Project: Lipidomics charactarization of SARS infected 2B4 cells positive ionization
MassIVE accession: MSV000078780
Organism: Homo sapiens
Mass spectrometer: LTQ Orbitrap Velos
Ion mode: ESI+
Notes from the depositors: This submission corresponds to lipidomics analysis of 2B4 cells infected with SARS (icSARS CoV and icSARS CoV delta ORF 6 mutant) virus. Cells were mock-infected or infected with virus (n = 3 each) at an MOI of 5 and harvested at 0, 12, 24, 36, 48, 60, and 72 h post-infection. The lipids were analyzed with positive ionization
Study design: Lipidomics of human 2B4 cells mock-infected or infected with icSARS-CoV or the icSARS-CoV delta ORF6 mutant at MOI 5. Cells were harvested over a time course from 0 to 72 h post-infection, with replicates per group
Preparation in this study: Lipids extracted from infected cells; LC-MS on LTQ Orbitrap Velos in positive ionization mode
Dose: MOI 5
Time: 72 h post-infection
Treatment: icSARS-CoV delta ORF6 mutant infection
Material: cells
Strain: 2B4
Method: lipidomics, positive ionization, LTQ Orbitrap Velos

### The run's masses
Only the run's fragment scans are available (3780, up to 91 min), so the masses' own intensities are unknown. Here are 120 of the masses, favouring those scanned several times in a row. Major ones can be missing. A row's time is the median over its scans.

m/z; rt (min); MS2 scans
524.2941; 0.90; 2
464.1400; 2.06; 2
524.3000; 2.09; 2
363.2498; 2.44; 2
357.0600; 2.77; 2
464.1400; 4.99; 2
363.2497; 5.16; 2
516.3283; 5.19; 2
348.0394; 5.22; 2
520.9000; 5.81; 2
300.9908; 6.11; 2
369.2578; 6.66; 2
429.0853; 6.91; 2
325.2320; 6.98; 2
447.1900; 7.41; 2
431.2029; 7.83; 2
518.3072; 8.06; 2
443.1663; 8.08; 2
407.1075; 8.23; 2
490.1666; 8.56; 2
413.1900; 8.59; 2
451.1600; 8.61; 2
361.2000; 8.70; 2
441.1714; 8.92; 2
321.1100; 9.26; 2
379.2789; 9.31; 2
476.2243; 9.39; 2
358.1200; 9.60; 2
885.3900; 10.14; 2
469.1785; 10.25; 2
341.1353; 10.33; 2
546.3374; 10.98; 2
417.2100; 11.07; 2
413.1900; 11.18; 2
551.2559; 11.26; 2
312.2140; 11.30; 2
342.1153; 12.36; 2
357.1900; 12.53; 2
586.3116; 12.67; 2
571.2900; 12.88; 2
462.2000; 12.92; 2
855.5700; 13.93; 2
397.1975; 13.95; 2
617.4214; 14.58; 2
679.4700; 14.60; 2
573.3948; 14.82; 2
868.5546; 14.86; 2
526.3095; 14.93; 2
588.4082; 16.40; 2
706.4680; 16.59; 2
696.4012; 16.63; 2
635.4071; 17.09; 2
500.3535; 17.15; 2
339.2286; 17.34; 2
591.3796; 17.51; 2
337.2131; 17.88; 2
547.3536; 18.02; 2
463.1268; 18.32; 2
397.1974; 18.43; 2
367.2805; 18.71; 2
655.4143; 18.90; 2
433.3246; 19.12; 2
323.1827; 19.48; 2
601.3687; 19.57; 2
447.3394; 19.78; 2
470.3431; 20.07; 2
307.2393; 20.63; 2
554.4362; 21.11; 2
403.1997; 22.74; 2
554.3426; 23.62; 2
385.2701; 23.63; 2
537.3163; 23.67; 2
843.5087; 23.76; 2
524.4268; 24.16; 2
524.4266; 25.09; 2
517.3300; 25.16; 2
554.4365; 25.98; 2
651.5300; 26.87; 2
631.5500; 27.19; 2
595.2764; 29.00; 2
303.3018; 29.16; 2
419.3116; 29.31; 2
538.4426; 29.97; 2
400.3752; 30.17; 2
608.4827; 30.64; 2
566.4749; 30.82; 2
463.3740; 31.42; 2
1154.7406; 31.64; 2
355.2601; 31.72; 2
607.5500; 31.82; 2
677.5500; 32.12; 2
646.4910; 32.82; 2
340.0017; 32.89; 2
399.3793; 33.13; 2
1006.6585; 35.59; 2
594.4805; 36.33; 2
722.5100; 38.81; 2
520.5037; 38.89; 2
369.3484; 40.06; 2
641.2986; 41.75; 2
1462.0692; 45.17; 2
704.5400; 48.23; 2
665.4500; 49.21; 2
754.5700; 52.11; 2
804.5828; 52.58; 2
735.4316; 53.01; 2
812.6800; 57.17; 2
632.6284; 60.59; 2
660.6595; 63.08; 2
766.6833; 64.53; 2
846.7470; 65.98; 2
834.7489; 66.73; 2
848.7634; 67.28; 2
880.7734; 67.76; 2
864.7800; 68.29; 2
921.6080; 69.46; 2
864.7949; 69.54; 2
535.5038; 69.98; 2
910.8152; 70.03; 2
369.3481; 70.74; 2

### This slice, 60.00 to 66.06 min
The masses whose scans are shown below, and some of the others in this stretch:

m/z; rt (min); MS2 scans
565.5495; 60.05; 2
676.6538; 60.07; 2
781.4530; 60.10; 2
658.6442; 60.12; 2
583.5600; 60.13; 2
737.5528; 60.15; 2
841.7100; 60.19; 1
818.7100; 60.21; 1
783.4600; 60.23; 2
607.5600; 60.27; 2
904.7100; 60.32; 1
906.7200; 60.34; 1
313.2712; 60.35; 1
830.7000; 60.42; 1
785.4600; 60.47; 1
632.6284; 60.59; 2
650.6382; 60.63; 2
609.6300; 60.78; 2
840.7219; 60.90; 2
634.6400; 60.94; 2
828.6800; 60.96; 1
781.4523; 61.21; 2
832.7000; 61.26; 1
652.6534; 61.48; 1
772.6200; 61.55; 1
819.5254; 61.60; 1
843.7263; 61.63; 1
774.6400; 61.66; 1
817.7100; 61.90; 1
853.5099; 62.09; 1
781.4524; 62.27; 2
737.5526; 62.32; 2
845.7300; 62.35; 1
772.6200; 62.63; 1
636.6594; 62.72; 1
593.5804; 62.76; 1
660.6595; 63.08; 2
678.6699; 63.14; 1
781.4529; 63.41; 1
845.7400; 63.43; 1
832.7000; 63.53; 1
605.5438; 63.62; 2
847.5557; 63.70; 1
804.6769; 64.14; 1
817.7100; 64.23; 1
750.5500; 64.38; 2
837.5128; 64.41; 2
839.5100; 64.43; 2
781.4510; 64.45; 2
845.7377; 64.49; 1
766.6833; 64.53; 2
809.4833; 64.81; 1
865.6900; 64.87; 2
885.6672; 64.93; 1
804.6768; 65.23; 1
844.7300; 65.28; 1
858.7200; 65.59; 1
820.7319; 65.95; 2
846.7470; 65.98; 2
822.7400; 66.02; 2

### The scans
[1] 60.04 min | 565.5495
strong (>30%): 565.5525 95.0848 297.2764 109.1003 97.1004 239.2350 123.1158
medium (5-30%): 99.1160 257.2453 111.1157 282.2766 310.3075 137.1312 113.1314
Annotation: Fragments with one fitting formula: 123.1158 C9H15+, 109.1003 C8H13+, 99.1160 C7H15+, 97.1004 C7H13+, 95.0848 C7H11+. Candidate ion formulas, none certain: C37H73O3+, score 0.53. If right, neutral C37H72O3, [M+H]+. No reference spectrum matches.

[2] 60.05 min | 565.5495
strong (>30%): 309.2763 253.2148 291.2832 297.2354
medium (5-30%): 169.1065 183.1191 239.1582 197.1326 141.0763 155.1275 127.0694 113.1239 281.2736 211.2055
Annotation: Fragments with one fitting formula: 169.1065 C7H13N4O+, 155.1275 C7H15N4+, 141.0763 C5H9N4O+. Formula: undetermined. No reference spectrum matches.

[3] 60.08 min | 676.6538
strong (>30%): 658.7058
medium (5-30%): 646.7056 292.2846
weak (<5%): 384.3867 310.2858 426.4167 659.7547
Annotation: Ion formula C44H86NO3+; adduct and structure open. A better scan would help confirm this. Some main peaks are unassigned, so the spectrum may be mixed.

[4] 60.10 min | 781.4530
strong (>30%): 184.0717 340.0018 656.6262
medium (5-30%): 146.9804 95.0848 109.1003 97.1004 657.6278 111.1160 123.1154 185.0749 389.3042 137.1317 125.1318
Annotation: Fragments with one fitting formula: 123.1154 C9H15+, 111.1160 C8H15+, 109.1003 C8H13+, 97.1004 C7H13+, 95.0848 C7H11+. Formula: undetermined. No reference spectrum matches.

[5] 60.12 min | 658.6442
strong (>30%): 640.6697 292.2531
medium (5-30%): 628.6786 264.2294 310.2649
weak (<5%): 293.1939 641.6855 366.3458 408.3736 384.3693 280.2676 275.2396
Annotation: Ion formula C44H84NO2+; adduct and structure open. A better scan would help confirm this. Some main peaks are unassigned, so the spectrum may be mixed.

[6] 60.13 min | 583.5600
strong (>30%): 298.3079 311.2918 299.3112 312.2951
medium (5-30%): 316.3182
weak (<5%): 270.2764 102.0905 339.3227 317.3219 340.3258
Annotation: Best ion formula, uncertain: C37H75O4+. A better scan would help confirm this. Some main peaks are unassigned, so the spectrum may be mixed.

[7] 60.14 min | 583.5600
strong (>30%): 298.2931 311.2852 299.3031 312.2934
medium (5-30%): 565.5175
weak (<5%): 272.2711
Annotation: Best ion formula, uncertain: C37H75O4+. A better scan would help confirm this.

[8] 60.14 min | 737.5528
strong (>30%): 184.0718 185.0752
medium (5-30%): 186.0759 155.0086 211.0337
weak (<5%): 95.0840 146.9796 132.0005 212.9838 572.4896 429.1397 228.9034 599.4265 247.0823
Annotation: Peaks explained: 184.0718 C5H15NO4P+, 155.0086 C3H8O5P+, 95.0840 C7H11+. Probably SM 37:5;O2, C42H77N2O6P, as [M+H]+.

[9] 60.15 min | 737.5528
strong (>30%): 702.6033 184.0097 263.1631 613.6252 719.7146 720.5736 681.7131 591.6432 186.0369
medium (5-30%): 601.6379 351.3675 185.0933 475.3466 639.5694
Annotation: Best ion formula, uncertain: C42H78N2O6P+. A better scan would help confirm this. Some main peaks are unassigned, so the spectrum may be mixed.

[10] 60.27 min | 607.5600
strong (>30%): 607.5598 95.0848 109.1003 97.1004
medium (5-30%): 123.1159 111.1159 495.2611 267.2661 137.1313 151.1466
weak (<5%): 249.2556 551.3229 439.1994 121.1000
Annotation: Ion formula C39H75O4+; adduct and structure open. Class: Glycerolipids.

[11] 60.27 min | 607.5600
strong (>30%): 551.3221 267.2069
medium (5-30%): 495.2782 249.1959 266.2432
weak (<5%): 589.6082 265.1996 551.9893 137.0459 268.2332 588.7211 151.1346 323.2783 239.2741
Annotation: Ion formula C39H75O4+; adduct and structure open. A better scan would help confirm this.

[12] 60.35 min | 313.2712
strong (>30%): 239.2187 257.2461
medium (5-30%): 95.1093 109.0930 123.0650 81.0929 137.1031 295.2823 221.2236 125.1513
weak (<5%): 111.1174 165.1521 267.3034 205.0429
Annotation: Best ion formula, uncertain: C19H37O3+. A better scan would help confirm this. Some main peaks are unassigned, so the spectrum may be mixed.

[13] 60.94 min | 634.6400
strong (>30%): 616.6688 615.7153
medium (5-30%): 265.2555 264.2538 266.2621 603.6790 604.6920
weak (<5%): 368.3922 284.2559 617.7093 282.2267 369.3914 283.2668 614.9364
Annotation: Reads as inorganic or metal-containing ion. A better scan would help confirm this.

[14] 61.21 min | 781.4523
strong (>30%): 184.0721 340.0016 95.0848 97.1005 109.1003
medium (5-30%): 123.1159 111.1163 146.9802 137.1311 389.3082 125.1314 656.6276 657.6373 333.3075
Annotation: Fragments with one fitting formula: 123.1159 C9H15+, 111.1163 C8H15+, 109.1003 C8H13+, 97.1005 C7H13+, 95.0848 C7H11+. Formula: undetermined. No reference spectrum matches.

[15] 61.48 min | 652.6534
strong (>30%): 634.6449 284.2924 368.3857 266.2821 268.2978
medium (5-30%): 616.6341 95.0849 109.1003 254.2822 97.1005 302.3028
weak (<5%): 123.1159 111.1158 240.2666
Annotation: Mass differences fit H2O to 634.6449, 2 H2O to 616.6341. A weak lead: Cer 42:0;O2, C42H85NO3, [M+H]+.

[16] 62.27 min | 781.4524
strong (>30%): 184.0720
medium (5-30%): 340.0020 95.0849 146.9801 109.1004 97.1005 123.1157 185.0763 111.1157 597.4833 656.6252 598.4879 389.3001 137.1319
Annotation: Fragments with one fitting formula: 123.1157 C9H15+, 111.1157 C8H15+, 109.1004 C8H13+, 97.1005 C7H13+, 95.0849 C7H11+. Formula: undetermined. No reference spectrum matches.

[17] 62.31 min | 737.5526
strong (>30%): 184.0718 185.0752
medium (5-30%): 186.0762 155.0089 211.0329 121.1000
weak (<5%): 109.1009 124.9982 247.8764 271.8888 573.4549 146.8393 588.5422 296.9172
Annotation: Peaks explained: 184.0718 C5H15NO4P+, 155.0089 C3H8O5P+. Probably SM 37:5;O2, C42H77N2O6P, as [M+H]+.

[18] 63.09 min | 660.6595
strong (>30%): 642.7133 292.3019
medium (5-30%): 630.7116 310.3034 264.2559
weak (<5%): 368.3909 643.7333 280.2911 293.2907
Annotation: Best ion formula, uncertain: C44H86NO2+. Some main peaks are unassigned, so the spectrum may be mixed.

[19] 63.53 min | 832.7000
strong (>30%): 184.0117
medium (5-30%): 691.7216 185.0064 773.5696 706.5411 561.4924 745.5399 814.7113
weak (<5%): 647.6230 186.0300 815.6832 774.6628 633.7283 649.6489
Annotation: Best ion formula, uncertain: C48H97NO7P+. The selected precursor is its M+2 isotope peak.

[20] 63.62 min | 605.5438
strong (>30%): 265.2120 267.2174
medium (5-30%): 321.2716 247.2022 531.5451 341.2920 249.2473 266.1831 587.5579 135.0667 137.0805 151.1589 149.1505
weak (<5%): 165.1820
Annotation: Mass differences fit C2H2O3 to 531.5451. Ion formula C39H73O4+; adduct and structure open. A better scan would help confirm this.

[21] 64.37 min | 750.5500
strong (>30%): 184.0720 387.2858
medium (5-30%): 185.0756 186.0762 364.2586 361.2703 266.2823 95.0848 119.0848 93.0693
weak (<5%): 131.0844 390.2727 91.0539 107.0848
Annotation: Fragments with one fitting formula: 119.0848 C9H11+, 95.0848 C7H11+, 93.0693 C7H9+. Formula: undetermined. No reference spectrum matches.

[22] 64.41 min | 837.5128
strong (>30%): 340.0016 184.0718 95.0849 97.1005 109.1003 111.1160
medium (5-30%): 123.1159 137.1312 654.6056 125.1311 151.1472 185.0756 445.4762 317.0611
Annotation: Fragments with one fitting formula: 123.1159 C9H15+, 111.1160 C8H15+, 109.1003 C8H13+, 97.1005 C7H13+, 95.0849 C7H11+. Formula: undetermined. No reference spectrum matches.

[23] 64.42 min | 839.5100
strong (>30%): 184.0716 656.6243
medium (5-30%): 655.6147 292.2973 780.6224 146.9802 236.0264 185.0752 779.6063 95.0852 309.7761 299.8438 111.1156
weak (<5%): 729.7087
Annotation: Fragments with one fitting formula: 111.1156 C8H15+, 95.0852 C7H11+. Formula: undetermined. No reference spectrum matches.

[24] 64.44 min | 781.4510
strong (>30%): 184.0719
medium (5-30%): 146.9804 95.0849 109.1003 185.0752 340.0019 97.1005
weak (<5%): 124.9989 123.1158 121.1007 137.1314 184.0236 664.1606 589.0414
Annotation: Fragments with one fitting formula: 109.1003 C8H13+, 97.1005 C7H13+, 95.0849 C7H11+. Formula: undetermined. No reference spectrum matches.

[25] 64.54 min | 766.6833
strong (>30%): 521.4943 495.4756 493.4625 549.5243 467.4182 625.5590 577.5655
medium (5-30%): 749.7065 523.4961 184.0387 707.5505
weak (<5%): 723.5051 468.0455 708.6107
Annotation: Best ion formula, uncertain: C47H92NO6+. A better scan would help confirm this.

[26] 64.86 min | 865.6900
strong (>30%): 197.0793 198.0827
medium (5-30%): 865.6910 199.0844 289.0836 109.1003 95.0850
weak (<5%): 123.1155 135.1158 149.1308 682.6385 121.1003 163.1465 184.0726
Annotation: Fragments with one fitting formula: 109.1003 C8H13+, 95.0850 C7H11+. Formula: undetermined. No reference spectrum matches.

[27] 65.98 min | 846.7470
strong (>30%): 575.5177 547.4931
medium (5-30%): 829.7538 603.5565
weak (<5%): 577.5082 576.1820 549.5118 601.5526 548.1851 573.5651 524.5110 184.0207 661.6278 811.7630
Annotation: Ion formula C53H100NO6+; adduct and structure open. A better scan would help confirm this.

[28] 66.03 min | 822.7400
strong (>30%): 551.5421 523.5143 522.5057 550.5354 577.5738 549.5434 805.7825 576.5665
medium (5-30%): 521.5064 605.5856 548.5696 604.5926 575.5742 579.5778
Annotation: Best ion formula, uncertain: C51H98NO6+. The selected precursor is its M+2 isotope peak.

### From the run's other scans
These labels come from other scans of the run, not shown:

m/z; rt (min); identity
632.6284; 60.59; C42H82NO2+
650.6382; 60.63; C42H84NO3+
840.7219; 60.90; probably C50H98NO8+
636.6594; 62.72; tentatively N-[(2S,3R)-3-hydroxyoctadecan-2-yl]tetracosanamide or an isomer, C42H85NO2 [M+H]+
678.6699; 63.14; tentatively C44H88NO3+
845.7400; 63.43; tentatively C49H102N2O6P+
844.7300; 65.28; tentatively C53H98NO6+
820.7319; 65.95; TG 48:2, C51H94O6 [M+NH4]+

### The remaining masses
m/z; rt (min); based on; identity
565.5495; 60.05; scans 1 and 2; unknown
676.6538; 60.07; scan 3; probably C44H86NO3+ (the spectrum may be mixed)
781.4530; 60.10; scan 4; unknown
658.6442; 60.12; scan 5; probably C44H84NO2+ (the spectrum may be mixed)
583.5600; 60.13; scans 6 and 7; tentatively C37H75O4+ (the spectrum may be mixed)
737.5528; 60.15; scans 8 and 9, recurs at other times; likely SM 37:5;O2, C42H77N2O6P [M+H]+ (perhaps background, or a peak's tail)
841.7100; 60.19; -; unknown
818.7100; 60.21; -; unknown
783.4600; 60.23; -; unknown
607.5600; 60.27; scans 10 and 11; C39H75O4+
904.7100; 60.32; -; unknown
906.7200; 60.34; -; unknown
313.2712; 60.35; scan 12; tentatively C19H37O3+ (the spectrum may be mixed)
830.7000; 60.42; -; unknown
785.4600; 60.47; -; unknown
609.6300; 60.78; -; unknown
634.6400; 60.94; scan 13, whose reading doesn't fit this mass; unknown
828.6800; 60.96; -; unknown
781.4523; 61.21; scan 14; unknown
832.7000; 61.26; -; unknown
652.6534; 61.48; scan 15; tentatively Cer 42:0;O2, C42H85NO3 [M+H]+
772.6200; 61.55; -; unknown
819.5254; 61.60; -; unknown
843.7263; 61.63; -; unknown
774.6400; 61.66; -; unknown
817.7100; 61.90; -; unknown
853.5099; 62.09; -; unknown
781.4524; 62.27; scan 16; unknown
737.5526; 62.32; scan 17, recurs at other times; likely SM 37:5;O2, C42H77N2O6P [M+H]+ (perhaps background, or a peak's tail)
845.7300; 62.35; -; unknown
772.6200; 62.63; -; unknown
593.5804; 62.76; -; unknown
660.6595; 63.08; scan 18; tentatively C44H86NO2+ (the spectrum may be mixed)
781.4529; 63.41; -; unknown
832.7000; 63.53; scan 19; perhaps an isotope peak of C48H97NO7P+
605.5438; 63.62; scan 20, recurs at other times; probably C39H73O4+ (perhaps background, or a peak's tail)
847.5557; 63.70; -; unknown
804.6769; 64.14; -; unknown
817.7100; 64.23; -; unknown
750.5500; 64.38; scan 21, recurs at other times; unknown (perhaps background, or a peak's tail)
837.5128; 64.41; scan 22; unknown
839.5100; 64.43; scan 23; unknown
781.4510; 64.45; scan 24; unknown
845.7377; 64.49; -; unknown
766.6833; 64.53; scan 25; tentatively C47H92NO6+
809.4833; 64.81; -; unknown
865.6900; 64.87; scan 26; unknown
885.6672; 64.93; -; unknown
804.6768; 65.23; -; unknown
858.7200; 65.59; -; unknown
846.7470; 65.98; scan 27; probably C53H100NO6+
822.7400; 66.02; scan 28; perhaps an isotope peak of C51H98NO6+